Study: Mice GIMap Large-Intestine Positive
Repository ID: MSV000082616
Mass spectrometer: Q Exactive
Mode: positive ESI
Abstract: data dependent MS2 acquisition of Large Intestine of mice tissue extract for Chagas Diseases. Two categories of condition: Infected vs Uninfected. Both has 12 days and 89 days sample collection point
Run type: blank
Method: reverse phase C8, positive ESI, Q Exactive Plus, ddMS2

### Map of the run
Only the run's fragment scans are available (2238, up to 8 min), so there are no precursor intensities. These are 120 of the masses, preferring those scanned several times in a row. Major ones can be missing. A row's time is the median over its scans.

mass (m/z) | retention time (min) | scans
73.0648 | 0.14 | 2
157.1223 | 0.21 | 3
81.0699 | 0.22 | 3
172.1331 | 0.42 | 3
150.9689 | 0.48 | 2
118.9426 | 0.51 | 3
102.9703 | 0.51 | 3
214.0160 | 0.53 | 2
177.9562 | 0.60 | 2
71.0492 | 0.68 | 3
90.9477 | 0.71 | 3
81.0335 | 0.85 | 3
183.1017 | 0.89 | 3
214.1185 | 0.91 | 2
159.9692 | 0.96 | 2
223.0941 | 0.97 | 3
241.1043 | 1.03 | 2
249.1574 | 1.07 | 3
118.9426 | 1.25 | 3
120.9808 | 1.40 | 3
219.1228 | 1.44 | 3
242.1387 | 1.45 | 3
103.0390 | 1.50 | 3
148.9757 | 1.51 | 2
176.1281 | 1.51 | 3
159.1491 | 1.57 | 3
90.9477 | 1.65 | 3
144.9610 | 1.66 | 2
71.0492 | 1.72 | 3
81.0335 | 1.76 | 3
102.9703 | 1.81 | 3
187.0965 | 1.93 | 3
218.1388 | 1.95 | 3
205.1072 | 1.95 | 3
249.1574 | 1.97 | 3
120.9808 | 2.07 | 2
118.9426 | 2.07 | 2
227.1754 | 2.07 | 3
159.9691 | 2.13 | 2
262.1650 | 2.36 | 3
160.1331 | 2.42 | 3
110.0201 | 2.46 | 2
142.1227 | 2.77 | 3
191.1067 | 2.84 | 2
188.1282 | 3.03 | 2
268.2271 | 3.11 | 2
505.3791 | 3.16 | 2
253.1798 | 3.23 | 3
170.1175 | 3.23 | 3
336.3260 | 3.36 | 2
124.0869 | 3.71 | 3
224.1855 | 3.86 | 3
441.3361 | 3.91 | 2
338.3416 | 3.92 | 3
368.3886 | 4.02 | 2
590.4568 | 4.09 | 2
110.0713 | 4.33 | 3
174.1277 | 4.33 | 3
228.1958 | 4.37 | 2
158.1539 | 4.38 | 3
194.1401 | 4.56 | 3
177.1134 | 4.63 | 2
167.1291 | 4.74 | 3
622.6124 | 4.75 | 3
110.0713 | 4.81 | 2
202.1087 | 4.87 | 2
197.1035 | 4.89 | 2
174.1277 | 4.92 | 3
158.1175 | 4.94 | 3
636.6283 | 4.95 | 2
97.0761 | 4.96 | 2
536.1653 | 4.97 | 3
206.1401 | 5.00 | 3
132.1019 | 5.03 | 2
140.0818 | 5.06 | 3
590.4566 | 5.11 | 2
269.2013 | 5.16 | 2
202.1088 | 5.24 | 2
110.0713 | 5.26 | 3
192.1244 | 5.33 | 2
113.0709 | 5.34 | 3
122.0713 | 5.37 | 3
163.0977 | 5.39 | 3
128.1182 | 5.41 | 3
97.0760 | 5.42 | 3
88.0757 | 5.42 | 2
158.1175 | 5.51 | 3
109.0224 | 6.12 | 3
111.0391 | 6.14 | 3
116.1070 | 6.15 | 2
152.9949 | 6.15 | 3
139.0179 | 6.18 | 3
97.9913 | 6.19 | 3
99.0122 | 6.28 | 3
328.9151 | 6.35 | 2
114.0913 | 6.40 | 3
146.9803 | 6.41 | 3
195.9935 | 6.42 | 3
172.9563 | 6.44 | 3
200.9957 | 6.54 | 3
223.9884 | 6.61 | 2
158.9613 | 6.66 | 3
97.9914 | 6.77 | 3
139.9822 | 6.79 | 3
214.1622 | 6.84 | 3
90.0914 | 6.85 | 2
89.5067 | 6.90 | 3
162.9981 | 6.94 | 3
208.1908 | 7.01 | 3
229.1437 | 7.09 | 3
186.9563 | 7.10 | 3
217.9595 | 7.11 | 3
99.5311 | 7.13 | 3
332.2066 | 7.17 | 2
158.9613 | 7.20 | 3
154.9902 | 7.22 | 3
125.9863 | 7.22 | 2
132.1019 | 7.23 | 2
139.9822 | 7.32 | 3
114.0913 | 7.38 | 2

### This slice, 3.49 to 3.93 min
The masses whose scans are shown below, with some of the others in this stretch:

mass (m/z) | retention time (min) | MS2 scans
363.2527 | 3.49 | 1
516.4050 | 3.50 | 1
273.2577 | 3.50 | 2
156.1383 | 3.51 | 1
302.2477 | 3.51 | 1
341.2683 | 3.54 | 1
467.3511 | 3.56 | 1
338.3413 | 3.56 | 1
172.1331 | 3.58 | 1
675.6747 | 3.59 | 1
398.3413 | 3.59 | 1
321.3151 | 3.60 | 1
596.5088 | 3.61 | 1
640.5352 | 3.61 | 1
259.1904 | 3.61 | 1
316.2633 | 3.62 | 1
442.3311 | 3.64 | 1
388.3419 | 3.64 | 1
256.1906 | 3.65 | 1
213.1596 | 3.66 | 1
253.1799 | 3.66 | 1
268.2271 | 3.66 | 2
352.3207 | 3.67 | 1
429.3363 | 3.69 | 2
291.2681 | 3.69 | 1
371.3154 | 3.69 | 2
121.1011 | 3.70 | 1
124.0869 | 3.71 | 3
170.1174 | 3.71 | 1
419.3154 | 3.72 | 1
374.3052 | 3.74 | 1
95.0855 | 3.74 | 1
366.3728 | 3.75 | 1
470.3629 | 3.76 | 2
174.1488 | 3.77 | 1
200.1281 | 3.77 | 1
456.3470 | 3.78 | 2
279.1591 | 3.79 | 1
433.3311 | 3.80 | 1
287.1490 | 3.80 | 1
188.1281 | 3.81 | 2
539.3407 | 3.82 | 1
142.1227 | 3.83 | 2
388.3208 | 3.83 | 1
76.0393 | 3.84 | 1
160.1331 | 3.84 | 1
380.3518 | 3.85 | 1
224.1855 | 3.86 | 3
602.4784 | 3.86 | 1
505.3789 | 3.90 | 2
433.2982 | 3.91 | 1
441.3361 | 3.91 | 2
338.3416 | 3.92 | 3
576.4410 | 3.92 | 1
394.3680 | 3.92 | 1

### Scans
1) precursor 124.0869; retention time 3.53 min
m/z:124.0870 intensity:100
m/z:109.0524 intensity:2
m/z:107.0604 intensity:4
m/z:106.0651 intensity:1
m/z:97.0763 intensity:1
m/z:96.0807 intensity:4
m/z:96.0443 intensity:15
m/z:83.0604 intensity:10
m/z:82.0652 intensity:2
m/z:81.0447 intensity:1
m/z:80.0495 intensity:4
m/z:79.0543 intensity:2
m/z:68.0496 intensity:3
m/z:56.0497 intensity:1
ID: Ion formula C6H10N3+; adduct and structure open. Confidence 1.00.
Peak formulas, by exact mass: 56.0497 C3H6N+ (C3H4N2 lost); 68.0496 C4H6N+ (C2H4N2 lost); 80.0495 C5H6N+ (CH4N2 lost); 81.0447 C4H5N2+ (C2H5N lost); 82.0652 C5H8N+ (CH2N2 lost); 83.0604 C4H7N2+ (C2H3N lost); 107.0604 C6H7N2+ (NH3 lost); 124.0870 C6H10N3+ precursor

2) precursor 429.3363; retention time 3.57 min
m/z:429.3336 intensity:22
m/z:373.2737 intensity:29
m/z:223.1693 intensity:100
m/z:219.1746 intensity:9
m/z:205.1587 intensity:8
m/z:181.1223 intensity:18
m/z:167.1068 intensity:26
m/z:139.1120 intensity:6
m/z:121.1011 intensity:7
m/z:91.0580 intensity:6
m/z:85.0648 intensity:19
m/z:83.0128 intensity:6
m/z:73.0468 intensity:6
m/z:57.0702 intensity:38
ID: Likely formula C28H44O3 ([M+H]+, ion C28H45O3+). Confidence 0.97.
Peak formulas, by exact mass: 57.0702 C4H9+; 83.0128 C4H3O2+; 85.0648 C5H9O+; 121.1011 C9H13+; 139.1120 C9H15O+; 167.1068 C10H15O2+; 181.1223 C11H17O2+; 205.1587 C14H21O+; 219.1746 C15H23O+; 223.1693 C14H23O2+; 373.2737 C24H37O3+ (C4H8 lost); 429.3336 C28H45O3+ precursor

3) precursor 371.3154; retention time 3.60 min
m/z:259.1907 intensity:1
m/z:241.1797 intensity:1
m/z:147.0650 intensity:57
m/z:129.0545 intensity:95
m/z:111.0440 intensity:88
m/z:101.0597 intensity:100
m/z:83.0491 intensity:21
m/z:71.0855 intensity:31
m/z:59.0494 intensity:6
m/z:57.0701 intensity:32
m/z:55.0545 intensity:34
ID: Neutral formula C22H42O4 ([M+H]+); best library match Di(2-ethylhexyl) adipate, SMILES CCCCC(CC)COC(=O)CCCCC(=O)OCC(CC)CCCC. Class: Lipids and lipid-like molecules > Fatty Acyls.
Peak formulas, by exact mass: 55.0545 C4H7+; 57.0701 C4H9+ from *CCCC; 71.0855 C5H11+; 83.0491 C5H7O+; 101.0597 C5H9O2+; 111.0440 C6H7O2+; 129.0545 C6H9O3+; 147.0650 C6H11O4+; 259.1907 C14H27O4+ from *OC(=O)CCCCC(=O)OCC(CC)CCCC

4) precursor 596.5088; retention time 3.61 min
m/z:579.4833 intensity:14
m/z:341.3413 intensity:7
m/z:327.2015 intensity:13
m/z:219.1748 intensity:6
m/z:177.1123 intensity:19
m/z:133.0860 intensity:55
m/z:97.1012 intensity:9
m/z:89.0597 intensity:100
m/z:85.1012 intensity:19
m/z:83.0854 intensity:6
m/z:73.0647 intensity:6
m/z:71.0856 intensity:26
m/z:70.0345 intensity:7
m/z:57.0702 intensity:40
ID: Tentatively CCCCCCCCCCCCCCCCCCOCCOCCOCCOCCOCCOCCOCCO or a related isomer (C32H66O8, [M+NH4]+). Confidence 0.51. Likely class: Organooxygen compounds.
Peak formulas, by exact mass: 57.0702 C4H9+; 71.0856 C5H11+; 73.0647 C4H9O+; 83.0854 C6H11+; 85.1012 C6H13+; 97.1012 C7H13+; 219.1748 C15H23O+; 327.2015 C14H31O8+; 579.4833 C32H67O8+ (NH3 lost)

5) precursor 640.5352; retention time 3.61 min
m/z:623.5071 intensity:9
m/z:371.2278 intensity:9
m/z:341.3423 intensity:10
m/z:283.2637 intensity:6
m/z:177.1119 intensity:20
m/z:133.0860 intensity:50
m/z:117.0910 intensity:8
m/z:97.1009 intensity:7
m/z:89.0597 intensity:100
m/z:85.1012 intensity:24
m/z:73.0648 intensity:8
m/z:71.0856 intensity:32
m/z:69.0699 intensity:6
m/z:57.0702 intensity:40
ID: Tentatively CCCCCCCCCCCCCCCCCCOCCOCCOCCOCCOCCOCCOCCOCCO or a related isomer (C34H70O9, [M+NH4]+). Confidence 0.61. Likely class: Organooxygen compounds.
Peak formulas, by exact mass: 57.0702 C4H9+; 69.0699 C5H9+; 71.0856 C5H11+; 73.0648 C4H9O+; 85.1012 C6H13+; 97.1009 C7H13+; 117.0910 C6H13O2+; 283.2637 C18H35O2+; 341.3423 C22H45O2+; 371.2278 C16H35O9+

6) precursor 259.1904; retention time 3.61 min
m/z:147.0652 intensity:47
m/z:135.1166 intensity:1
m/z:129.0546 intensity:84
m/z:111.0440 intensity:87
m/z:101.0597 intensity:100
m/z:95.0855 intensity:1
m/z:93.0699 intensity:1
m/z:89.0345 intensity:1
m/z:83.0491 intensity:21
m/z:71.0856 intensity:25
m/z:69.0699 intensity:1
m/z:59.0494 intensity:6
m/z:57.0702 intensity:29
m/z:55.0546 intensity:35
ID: Likely Mono(2-ethylhexyl) adipate, CCCCC(CC)COC(=O)CCCCC(=O)O or a close isomer (C14H26O4, [M+H]+). Confidence 0.83. Likely class: Fatty Acyls.
Possible structures for C14H26O4 [M+H]+ (probability): Mono(2-ethylhexyl) adipate, CCCCC(CC)COC(=O)CCCCC(=O)O: 33%; Diisobutyl adipate, CC(C)COC(=O)CCCCC(=O)OCC(C)C: 4%; something else: 63%
Peak formulas, by exact mass: 55.0546 C4H7+; 57.0702 C4H9+; 59.0494 C3H7O+; 71.0856 C5H11+ (C9H16O4 lost); 83.0491 C5H7O+ (C9H20O3 lost); 101.0597 C5H9O2+ (C9H18O2 lost); 111.0440 C6H7O2+; 129.0546 C6H9O3+ (C8H18O lost); 147.0652 C6H11O4+ (C8H16 lost)

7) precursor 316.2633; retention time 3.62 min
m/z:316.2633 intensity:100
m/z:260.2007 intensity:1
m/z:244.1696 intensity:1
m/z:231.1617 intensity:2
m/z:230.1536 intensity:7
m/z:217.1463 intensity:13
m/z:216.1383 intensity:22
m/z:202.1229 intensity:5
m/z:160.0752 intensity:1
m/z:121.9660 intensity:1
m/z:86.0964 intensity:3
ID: Likely formula C21H33NO ([M+H]+, ion C21H34NO+). Confidence 0.71.
Peak formulas, by exact mass: 86.0964 C5H12N+; 202.1229 C13H16NO+ (C8H18 lost); 216.1383 C14H18NO+ (C7H16 lost); 217.1463 C14H19NO+•; 230.1536 C15H20NO+ (C6H14 lost); 244.1696 C16H22NO+ (C5H12 lost); 260.2007 C17H26NO+ (C4H8 lost); 316.2633 C21H34NO+ precursor

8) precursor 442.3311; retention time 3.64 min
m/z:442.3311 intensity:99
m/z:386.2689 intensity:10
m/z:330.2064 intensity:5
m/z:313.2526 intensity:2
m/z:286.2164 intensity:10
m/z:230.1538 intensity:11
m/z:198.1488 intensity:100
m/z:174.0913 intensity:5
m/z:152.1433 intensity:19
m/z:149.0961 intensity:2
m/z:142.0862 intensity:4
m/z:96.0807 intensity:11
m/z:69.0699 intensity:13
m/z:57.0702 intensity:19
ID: Best ion formula, uncertain: C28H44NO3+. Confidence 0.78.
Peak formulas, by exact mass: 57.0702 C4H9+; 69.0699 C5H9+; 96.0807 C6H10N+; 142.0862 C7H12NO2+; 152.1433 C10H18N+; 174.0913 C11H12NO+; 198.1488 C11H20NO2+; 230.1538 C15H20NO+; 286.2164 C19H28NO+ (C9H16O2 lost); 330.2064 C20H28NO3+ (C8H16 lost); 386.2689 C24H36NO3+ (C4H8 lost); 442.3311 C28H44NO3+ precursor

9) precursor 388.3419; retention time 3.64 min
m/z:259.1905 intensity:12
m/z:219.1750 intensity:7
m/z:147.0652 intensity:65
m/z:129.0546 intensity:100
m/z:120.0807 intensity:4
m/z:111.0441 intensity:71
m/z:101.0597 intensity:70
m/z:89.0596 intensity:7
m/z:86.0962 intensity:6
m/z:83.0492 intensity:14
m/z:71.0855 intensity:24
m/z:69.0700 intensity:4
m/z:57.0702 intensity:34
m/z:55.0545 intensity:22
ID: Elutes with scan 3, and the two masses fit one molecule, C22H42O4, as [M+H]+ there and [M+NH4]+ here. Di(2-ethylhexyl) adipate, CCCCC(CC)COC(=O)CCCCC(=O)OCC(CC)CCCC or a close isomer (C22H42O4, [M+NH4]+). Confidence 0.92. Likely class: Fatty Acyls.
Possible structures for C22H42O4 [M+NH4]+ (probability): Di(2-ethylhexyl) adipate, CCCCC(CC)COC(=O)CCCCC(=O)OCC(CC)CCCC: 45%; something else: 55%
Peak formulas, by exact mass: 55.0545 C4H7+; 57.0702 C4H9+; 71.0855 C5H11+; 83.0492 C5H7O+; 101.0597 C5H9O2+; 111.0441 C6H7O2+; 129.0546 C6H9O3+; 147.0652 C6H11O4+; 259.1905 C14H27O4+ (C8H19N lost)

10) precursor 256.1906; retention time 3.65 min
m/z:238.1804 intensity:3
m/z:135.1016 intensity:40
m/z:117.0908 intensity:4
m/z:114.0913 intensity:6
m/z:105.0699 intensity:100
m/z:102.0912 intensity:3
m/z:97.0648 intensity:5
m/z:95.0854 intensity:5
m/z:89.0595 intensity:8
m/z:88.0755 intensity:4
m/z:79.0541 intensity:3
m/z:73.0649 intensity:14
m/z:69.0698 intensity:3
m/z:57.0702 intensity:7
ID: Ion formula C14H26NO3+; adduct and structure open. Confidence 1.00. Likely class: Benzene and substituted derivatives.
Peak formulas, by exact mass: 57.0702 C4H9+ (C10H17NO3 lost); 73.0649 C4H9O+ (C10H17NO2 lost); 95.0854 C7H11+ (C7H15NO3 lost); 97.0648 C6H9O+ (C8H17NO2 lost); 105.0699 C8H9+; 135.1016 C6H15O3+ (C8H11N lost)

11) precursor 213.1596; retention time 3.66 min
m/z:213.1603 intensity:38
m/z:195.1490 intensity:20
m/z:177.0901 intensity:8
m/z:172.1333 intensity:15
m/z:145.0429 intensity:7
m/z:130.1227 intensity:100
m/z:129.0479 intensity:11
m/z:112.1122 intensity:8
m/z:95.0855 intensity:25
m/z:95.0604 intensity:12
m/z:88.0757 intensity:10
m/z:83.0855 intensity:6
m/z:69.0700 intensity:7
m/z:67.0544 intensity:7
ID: Best ion formula, uncertain: C11H21N2O2+. Confidence 0.82.
Peak formulas, by exact mass: 67.0544 C5H7+ (C6H14N2O2 lost); 69.0700 C5H9+ (C6H12N2O2 lost); 83.0855 C6H11+ (C5H10N2O2 lost); 88.0757 C4H10NO+ (C7H11NO lost); 95.0604 C5H7N2+ (C6H14O2 lost); 95.0855 C7H11+ (C4H10N2O2 lost); 112.1122 C7H14N+ (C4H7NO2 lost); 130.1227 C7H16NO+ (C4H5NO lost); 172.1333 C9H18NO2+ (C2H3N lost); 195.1490 C11H19N2O+ (H2O lost); 213.1603 C11H21N2O2+ precursor

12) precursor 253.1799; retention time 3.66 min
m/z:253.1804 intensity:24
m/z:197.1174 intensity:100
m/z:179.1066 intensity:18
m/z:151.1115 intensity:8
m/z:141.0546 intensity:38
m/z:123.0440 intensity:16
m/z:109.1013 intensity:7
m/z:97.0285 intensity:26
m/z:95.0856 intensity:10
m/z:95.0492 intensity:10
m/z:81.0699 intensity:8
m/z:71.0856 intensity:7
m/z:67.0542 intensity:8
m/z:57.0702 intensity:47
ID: Likely formula C15H24O3 ([M+H]+, ion C15H25O3+). Confidence 0.92.
Possible structures for C15H24O3 [M+H]+ (probability): 5,7-ditert-butyl-8-oxabicyclo[3.2.1]octane-3,6-dione, CC(C)(C)C1C(=O)C2(C(C)(C)C)CC(=O)CC1O2: 9%; CC(C)(C)CC(=O)C=CC=CC(=O)OC(C)(C)C (in silico): 4%; something else: 87%
Peak formulas, by exact mass: 57.0702 C4H9+ (C11H16O3 lost); 67.0542 C5H7+ (C10H18O3 lost); 71.0856 C5H11+ (C10H14O3 lost); 81.0699 C6H9+ (C9H16O3 lost); 95.0492 C6H7O+ (C9H18O2 lost); 95.0856 C7H11+ (C8H14O3 lost); 97.0285 C5H5O2+ (C10H20O lost); 109.1013 C8H13+ (C7H12O3 lost); 123.0440 C7H7O2+ (C8H18O lost); 141.0546 C7H9O3+ (C8H16 lost); 151.1115 C10H15O+ (C5H10O2 lost); 179.1066 C11H15O2+ (C4H10O lost); 197.1174 C11H17O3+ (C4H8 lost); 253.1804 C15H25O3+ precursor

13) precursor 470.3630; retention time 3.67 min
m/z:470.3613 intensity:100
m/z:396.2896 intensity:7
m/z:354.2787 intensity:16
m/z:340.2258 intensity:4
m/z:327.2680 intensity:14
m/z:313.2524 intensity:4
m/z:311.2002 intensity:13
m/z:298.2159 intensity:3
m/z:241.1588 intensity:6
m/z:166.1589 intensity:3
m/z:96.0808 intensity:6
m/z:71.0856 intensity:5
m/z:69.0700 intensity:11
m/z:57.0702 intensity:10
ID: Ion formula C30H48NO3+; adduct and structure open. Confidence 0.98.
Peak formulas, by exact mass: 57.0702 C4H9+; 69.0700 C5H9+; 71.0856 C5H11+; 96.0808 C6H10N+; 166.1589 C11H20N+; 241.1588 C17H21O+; 298.2159 C20H28NO+ (C10H20O2 lost); 311.2002 C21H27O2+ (C9H21NO lost); 313.2524 C22H33O+ (C8H15NO2 lost); 327.2680 C23H35O+ (C7H13NO2 lost); 354.2787 C24H36NO+ (C6H12O2 lost); 396.2896 C26H38NO2+ (C4H10O lost); 470.3613 C30H48NO3+ precursor

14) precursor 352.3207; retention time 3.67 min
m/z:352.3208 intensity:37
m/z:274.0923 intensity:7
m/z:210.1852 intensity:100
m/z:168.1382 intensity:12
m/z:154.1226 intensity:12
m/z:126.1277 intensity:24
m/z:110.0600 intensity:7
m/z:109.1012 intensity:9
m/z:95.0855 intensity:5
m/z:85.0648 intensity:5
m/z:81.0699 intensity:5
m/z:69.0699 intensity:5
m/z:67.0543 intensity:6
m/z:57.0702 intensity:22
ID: Best ion formula, uncertain: C22H42NO2+. Confidence 0.59.
Peak formulas, by exact mass: 57.0702 C4H9+; 67.0543 C5H7+; 69.0699 C5H9+; 81.0699 C6H9+; 85.0648 C5H9O+; 95.0855 C7H11+; 109.1012 C8H13+; 110.0600 C6H8NO+; 126.1277 C8H16N+; 154.1226 C9H16NO+ (C13H26O lost); 168.1382 C10H18NO+ (C12H24O lost); 210.1852 C13H24NO+ (C9H18O lost); 352.3208 C22H42NO2+ precursor

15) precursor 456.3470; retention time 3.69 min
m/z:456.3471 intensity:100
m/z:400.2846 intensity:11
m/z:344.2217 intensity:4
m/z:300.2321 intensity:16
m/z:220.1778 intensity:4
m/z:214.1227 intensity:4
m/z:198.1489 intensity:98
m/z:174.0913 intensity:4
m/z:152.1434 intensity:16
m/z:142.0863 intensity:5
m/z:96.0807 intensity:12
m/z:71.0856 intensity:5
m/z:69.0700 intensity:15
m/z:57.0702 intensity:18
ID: Ion C29H46NO3+; neutral C29H45NO3, RDBE 8; structure open.
Peak formulas, by exact mass: 57.0702 C4H9+; 69.0700 C5H9+; 71.0856 C5H11+; 96.0807 C6H10N+; 142.0863 C7H12NO2+; 152.1434 C10H18N+; 174.0913 C11H12NO+; 198.1489 C11H20NO2+; 300.2321 C20H30NO+ (C9H16O2 lost); 400.2846 C25H38NO3+ (C4H8 lost); 456.3471 C29H46NO3+ precursor

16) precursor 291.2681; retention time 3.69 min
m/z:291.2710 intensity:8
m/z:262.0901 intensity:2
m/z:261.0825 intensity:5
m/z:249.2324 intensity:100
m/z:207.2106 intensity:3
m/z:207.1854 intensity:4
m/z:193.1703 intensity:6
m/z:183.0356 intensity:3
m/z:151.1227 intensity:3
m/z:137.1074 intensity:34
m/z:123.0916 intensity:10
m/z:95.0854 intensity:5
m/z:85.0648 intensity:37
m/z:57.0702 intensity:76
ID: Best ion formula, uncertain: C20H35O+.

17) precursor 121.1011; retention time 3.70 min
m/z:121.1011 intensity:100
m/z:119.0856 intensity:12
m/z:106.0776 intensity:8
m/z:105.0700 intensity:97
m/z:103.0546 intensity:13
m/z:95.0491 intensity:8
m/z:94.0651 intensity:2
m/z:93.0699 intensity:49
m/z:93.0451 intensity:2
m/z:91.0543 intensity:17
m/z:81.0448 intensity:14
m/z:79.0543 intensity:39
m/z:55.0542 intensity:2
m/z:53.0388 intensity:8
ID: Ion formula C9H13+; adduct and structure open. Confidence 1.00. Likely class: Benzene and substituted derivatives.
Peak formulas, by exact mass: 53.0388 C4H5+ (C5H8 lost); 79.0543 C6H7+ (C3H6 lost); 91.0543 C7H7+ (C2H6 lost); 93.0699 C7H9+ (C2H4 lost); 105.0700 C8H9+ (CH4 lost); 121.1011 C9H13+ precursor

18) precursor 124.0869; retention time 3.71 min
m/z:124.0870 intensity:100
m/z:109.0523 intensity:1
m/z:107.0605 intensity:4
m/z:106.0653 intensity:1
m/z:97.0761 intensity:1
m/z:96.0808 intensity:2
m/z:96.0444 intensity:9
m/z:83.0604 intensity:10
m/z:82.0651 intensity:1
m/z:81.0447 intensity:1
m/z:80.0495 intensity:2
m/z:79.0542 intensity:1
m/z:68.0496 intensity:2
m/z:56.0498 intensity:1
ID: Ion formula C6H10N3+; adduct and structure open. Confidence 1.00.
Peak formulas, by exact mass: 56.0498 C3H6N+ (C3H4N2 lost); 68.0496 C4H6N+ (C2H4N2 lost); 80.0495 C5H6N+ (CH4N2 lost); 81.0447 C4H5N2+ (C2H5N lost); 82.0651 C5H8N+ (CH2N2 lost); 83.0604 C4H7N2+ (C2H3N lost); 97.0761 C5H9N2+ (HCN lost); 107.0605 C6H7N2+ (NH3 lost); 124.0870 C6H10N3+ precursor

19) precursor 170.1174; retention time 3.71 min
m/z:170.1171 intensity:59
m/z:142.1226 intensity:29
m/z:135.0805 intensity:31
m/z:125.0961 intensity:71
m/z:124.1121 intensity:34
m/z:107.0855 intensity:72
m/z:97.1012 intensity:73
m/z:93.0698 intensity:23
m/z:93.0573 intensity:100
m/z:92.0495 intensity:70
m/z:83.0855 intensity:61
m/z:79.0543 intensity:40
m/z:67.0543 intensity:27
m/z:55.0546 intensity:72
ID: Ion formula C9H16NO2+; adduct and structure open. Confidence 1.00.
Peak formulas, by exact mass: 55.0546 C4H7+ (C5H9NO2 lost); 67.0543 C5H7+ (C4H9NO2 lost); 79.0543 C6H7+ (C3H9NO2 lost); 83.0855 C6H11+ (C3H5NO2 lost); 92.0495 C6H6N+; 93.0573 C6H7N+•; 93.0698 C7H9+ (C2H7NO2 lost); 97.1012 C7H13+ (C2H3NO2 lost); 107.0855 C8H11+ (CH5NO2 lost); 124.1121 C8H14N+ (CH2O2 lost); 125.0961 C8H13O+ (CH3NO lost); 135.0805 C9H11O+ (H2O + NH3 lost); 142.1226 C8H16NO+ (CO lost); 170.1171 C9H16NO2+ precursor

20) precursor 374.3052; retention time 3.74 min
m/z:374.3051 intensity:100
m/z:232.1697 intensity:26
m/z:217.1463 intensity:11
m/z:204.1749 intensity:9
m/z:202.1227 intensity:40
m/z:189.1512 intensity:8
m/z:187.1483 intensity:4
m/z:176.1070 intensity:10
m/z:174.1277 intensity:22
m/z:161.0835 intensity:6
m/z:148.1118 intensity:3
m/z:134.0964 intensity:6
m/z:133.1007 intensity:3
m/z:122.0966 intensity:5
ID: Best ion formula, uncertain: C24H40NO2+. Confidence 0.59.
Peak formulas, by exact mass: 122.0966 C8H12N+; 133.1007 C10H13+; 134.0964 C9H12N+; 148.1118 C10H14N+; 161.0835 C10H11NO+•; 174.1277 C12H16N+; 176.1070 C11H14NO+ (C13H26O lost); 187.1483 C14H19+ (C10H21NO2 lost); 189.1512 C13H19N+•; 202.1227 C13H16NO+ (C11H24O lost); 204.1749 C14H22N+ (C10H18O2 lost); 217.1463 C14H19NO+•; 232.1697 C15H22NO+ (C9H18O lost); 374.3051 C24H40NO2+ precursor

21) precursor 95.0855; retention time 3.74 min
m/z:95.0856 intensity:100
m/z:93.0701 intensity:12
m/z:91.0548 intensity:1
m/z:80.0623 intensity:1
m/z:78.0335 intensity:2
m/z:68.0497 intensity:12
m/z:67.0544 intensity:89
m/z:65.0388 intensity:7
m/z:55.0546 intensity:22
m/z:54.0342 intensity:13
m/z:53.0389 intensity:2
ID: Ion formula C7H11+; adduct and structure open. Confidence 1.00.
Peak formulas, by exact mass: 55.0546 C4H7+ (C3H4 lost); 65.0388 C5H5+ (C2H6 lost); 67.0544 C5H7+ (C2H4 lost); 95.0856 C7H11+ precursor

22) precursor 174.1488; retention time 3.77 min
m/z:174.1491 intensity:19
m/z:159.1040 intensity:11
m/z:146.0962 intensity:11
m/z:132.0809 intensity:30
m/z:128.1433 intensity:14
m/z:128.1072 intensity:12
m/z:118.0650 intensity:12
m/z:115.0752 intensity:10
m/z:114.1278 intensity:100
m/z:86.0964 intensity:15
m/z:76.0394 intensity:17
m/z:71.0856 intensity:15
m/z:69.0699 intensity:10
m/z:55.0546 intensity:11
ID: Likely formula C9H19NO2 ([M+H]+, ion C9H20NO2+). Confidence 0.90. Likely class: Carboxylic acids and derivatives.
Possible structures for C9H19NO2 [M+H]+ (probability): Imagabalin, CCCC(C)CC(N)CC(=O)O: 35%; 2-Aminononanoic acid, CCCCCCCC(N)C(=O)O: 4%; something else: 61%
Peak formulas, by exact mass: 55.0546 C4H7+ (C5H13NO2 lost); 69.0699 C5H9+ (C4H11NO2 lost); 71.0856 C5H11+ (C4H9NO2 lost); 76.0394 C2H6NO2+ (C7H14 lost); 86.0964 C5H12N+ (C4H8O2 lost); 114.1278 C7H16N+ (C2H4O2 lost); 115.0752 C6H11O2+ (C3H9N lost); 128.1072 C7H14NO+ (C2H6O lost); 128.1433 C8H18N+ (CH2O2 lost); 174.1491 C9H20NO2+ precursor

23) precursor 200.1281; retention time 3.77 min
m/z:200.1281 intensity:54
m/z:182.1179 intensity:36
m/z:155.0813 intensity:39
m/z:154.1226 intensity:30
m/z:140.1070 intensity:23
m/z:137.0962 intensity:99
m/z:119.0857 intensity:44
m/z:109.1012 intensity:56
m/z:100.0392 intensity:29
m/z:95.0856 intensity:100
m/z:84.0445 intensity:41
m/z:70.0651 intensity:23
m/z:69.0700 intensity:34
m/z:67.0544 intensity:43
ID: Ion formula C10H18NO3+; adduct and structure open. Confidence 1.00.
Peak formulas, by exact mass: 67.0544 C5H7+ (C5H11NO3 lost); 69.0700 C5H9+ (C5H9NO3 lost); 70.0651 C4H8N+ (C6H10O3 lost); 84.0445 C4H6NO+ (C6H12O2 lost); 95.0856 C7H11+ (C3H7NO3 lost); 100.0392 C4H6NO2+ (C6H12O lost); 109.1012 C8H13+ (C2H5NO3 lost); 119.0857 C9H11+; 137.0962 C9H13O+ (CH5NO2 lost); 140.1070 C8H14NO+ (C2H4O2 lost); 154.1226 C9H16NO+ (CH2O2 lost); 182.1179 C10H16NO2+ (H2O lost); 200.1281 C10H18NO3+ precursor

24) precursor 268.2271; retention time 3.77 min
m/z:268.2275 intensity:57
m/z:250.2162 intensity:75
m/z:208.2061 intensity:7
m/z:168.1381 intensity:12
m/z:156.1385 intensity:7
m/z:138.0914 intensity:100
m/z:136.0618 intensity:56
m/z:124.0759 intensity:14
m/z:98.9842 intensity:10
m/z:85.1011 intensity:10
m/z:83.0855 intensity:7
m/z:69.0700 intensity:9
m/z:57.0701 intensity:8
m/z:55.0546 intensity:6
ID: Ion formula C16H30NO2+; adduct and structure open. Confidence 0.99.
Peak formulas, by exact mass: 55.0546 C4H7+; 57.0701 C4H9+; 69.0700 C5H9+ (C11H21NO2 lost); 83.0855 C6H11+ (C10H19NO2 lost); 85.1011 C6H13+ (C10H17NO2 lost); 124.0759 C7H10NO+ (C9H20O lost); 138.0914 C8H12NO+ (C8H18O lost); 156.1385 C9H18NO+ (C7H12O lost); 168.1381 C10H18NO+ (C6H12O lost); 208.2061 C14H26N+ (C2H4O2 lost); 250.2162 C16H28NO+ (H2O lost); 268.2275 C16H30NO2+ precursor

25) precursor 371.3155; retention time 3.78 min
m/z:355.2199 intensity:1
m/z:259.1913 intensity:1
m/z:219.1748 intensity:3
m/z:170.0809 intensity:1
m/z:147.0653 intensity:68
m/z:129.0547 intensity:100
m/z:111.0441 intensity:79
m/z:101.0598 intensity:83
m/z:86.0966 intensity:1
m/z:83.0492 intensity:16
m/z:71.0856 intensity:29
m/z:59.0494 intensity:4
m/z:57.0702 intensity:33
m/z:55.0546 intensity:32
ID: [M+H]+ of Di(2-ethylhexyl) adipate (C22H42O4); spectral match. CCCCC(CC)COC(=O)CCCCC(=O)OCC(CC)CCCC Regioisomers cannot be ruled out by MS2. (Fatty Acyls).
Peak formulas, by exact mass: 55.0546 C4H7+; 57.0702 C4H9+ from *CCCC; 71.0856 C5H11+; 83.0492 C5H7O+; 101.0598 C5H9O2+; 111.0441 C6H7O2+; 129.0547 C6H9O3+; 147.0653 C6H11O4+; 259.1913 C14H27O4+ from *OC(=O)CCCCC(=O)OCC(CC)CCCC

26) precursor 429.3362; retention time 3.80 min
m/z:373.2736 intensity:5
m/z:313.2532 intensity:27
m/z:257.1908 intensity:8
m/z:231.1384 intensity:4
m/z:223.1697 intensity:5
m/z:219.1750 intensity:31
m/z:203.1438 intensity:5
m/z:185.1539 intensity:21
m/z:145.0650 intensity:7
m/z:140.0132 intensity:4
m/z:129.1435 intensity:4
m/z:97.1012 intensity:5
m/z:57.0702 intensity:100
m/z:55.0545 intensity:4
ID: Ion formula C28H45O3+; adduct and structure open. Confidence 0.97.
Peak formulas, by exact mass: 57.0702 C4H9+; 97.1012 C7H13+; 145.0650 C10H9O+; 185.1539 C11H21O2+; 203.1438 C14H19O+; 219.1750 C15H23O+; 223.1697 C14H23O2+; 257.1908 C18H25O+ (C10H20O2 lost); 313.2532 C22H33O+ (C6H12O2 lost); 373.2736 C24H37O3+ (C4H8 lost)

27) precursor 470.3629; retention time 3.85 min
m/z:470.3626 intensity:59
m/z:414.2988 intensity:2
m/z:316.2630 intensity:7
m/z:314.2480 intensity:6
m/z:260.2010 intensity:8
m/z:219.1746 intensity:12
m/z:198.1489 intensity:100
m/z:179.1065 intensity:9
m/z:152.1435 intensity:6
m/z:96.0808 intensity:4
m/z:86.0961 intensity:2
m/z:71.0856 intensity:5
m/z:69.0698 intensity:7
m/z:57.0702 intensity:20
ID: Best ion formula, uncertain: C30H48NO3+. Confidence 0.83.
Peak formulas, by exact mass: 57.0702 C4H9+; 69.0698 C5H9+; 71.0856 C5H11+; 96.0808 C6H10N+; 152.1435 C10H18N+; 179.1065 C11H15O2+; 198.1489 C11H20NO2+; 219.1746 C15H23O+; 260.2010 C17H26NO+; 314.2480 C21H32NO+ (C9H16O2 lost); 316.2630 C21H34NO+ (C9H14O2 lost); 470.3626 C30H48NO3+ precursor

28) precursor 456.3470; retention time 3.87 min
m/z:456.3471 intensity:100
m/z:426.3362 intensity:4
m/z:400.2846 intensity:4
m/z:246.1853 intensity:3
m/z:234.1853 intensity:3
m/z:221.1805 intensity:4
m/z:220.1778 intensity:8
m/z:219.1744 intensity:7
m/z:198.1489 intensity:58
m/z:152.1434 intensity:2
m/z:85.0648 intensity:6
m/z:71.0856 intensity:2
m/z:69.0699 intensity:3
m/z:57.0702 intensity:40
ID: Candidate ion formulas, none certain: C29H46NO3+, score 0.85. If right, neutral C29H45NO3, [M+H]+. If C29H46NO3+: fragments: 426.3362 C28H44NO2+, 400.2846 C25H38NO3+, 246.1853 C16H24NO+, 234.1853 C15H24NO+, 219.1744 C15H23O+, 198.1489 C11H20NO2+, 85.0648 C5H9O+, 71.0856 C5H11+, 69.0699 C5H9+, 57.0702 C4H9+. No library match.

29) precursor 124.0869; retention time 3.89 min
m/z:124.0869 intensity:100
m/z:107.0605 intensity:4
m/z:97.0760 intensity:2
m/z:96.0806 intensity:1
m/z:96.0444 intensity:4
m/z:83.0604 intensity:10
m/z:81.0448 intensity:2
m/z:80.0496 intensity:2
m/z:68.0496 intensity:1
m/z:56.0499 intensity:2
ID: Ion formula C6H10N3+; adduct and structure open. Confidence 1.00.
Peak formulas, by exact mass: 56.0499 C3H6N+ (C3H4N2 lost); 68.0496 C4H6N+ (C2H4N2 lost); 80.0496 C5H6N+ (CH4N2 lost); 81.0448 C4H5N2+ (C2H5N lost); 83.0604 C4H7N2+ (C2H3N lost); 97.0760 C5H9N2+ (HCN lost); 107.0605 C6H7N2+ (NH3 lost); 124.0869 C6H10N3+ precursor

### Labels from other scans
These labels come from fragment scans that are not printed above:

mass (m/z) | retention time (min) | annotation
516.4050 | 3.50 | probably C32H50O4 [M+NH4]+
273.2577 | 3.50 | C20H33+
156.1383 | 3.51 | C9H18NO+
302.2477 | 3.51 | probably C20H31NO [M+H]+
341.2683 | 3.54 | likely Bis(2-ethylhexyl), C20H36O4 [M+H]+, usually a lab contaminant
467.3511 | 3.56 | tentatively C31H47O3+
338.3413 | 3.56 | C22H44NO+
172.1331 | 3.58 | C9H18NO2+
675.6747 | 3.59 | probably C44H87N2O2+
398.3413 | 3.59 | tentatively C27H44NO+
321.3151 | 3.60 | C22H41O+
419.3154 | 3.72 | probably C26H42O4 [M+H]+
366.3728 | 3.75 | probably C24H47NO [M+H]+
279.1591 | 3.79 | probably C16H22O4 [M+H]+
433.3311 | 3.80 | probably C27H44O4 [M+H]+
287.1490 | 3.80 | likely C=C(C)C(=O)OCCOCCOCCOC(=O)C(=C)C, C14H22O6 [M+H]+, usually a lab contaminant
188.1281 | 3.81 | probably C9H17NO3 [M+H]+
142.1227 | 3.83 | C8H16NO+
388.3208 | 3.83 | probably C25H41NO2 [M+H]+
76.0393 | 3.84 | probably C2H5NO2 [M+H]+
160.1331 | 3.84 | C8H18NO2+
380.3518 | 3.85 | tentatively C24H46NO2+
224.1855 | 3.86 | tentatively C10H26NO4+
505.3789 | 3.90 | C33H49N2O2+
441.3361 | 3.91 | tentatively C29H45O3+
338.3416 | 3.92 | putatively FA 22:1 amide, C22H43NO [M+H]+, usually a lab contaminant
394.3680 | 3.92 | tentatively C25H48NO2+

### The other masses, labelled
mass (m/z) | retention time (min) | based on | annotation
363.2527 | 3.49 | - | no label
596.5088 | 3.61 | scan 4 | tentatively CCCCCCCCCCCCCCCCCCOCCOCCOCCOCCOCCOCCOCCO or an isomer, C32H66O8 [M+NH4]+, usually a lab contaminant
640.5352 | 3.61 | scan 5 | tentatively CCCCCCCCCCCCCCCCCCOCCOCCOCCOCCOCCOCCOCCOCCO or an isomer, C34H70O9 [M+NH4]+, usually a lab contaminant
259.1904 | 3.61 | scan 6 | likely Mono(2-ethylhexyl) adipate or an isomer, C14H26O4 [M+H]+, usually a lab contaminant
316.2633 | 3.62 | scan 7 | probably C21H33NO [M+H]+
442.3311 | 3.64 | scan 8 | tentatively C28H44NO3+
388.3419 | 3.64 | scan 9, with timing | probably [M+NH4]+ of the molecule that gives 371.3154 (putatively Di(2-ethylhexyl) adipate), usually a lab contaminant
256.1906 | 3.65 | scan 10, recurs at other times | C14H26NO3+ (perhaps background, or a peak's tail)
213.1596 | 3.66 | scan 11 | tentatively C11H21N2O2+
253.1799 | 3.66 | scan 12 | probably C15H24O3 [M+H]+
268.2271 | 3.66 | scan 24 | C16H30NO2+
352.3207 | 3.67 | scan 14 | tentatively C22H42NO2+
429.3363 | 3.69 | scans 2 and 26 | probably C28H44O3 [M+H]+
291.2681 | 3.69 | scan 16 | tentatively C20H35O+
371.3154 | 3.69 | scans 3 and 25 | putatively Di(2-ethylhexyl) adipate, C22H42O4 [M+H]+, usually a lab contaminant
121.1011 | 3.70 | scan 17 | C9H13+
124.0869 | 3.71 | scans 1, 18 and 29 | C6H10N3+
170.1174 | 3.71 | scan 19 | C9H16NO2+
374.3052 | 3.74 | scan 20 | tentatively C24H40NO2+
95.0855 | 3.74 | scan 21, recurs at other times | C7H11+ (perhaps background, or a peak's tail)
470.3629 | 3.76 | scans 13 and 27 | C30H48NO3+
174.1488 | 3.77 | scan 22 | probably C9H19NO2 [M+H]+
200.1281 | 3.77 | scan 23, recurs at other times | C10H18NO3+ (perhaps background, or a peak's tail)
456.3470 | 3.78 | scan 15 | C29H46NO3+
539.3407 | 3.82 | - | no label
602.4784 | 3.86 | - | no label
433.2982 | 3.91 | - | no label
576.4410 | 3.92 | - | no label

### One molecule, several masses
- At 3.69 min, 2 masses probably come from one molecule, putatively Di(2-ethylhexyl) adipate (C22H42O4), usually a lab contaminant: 371.3154 [M+H]+ and 388.3419 [M+NH4]+.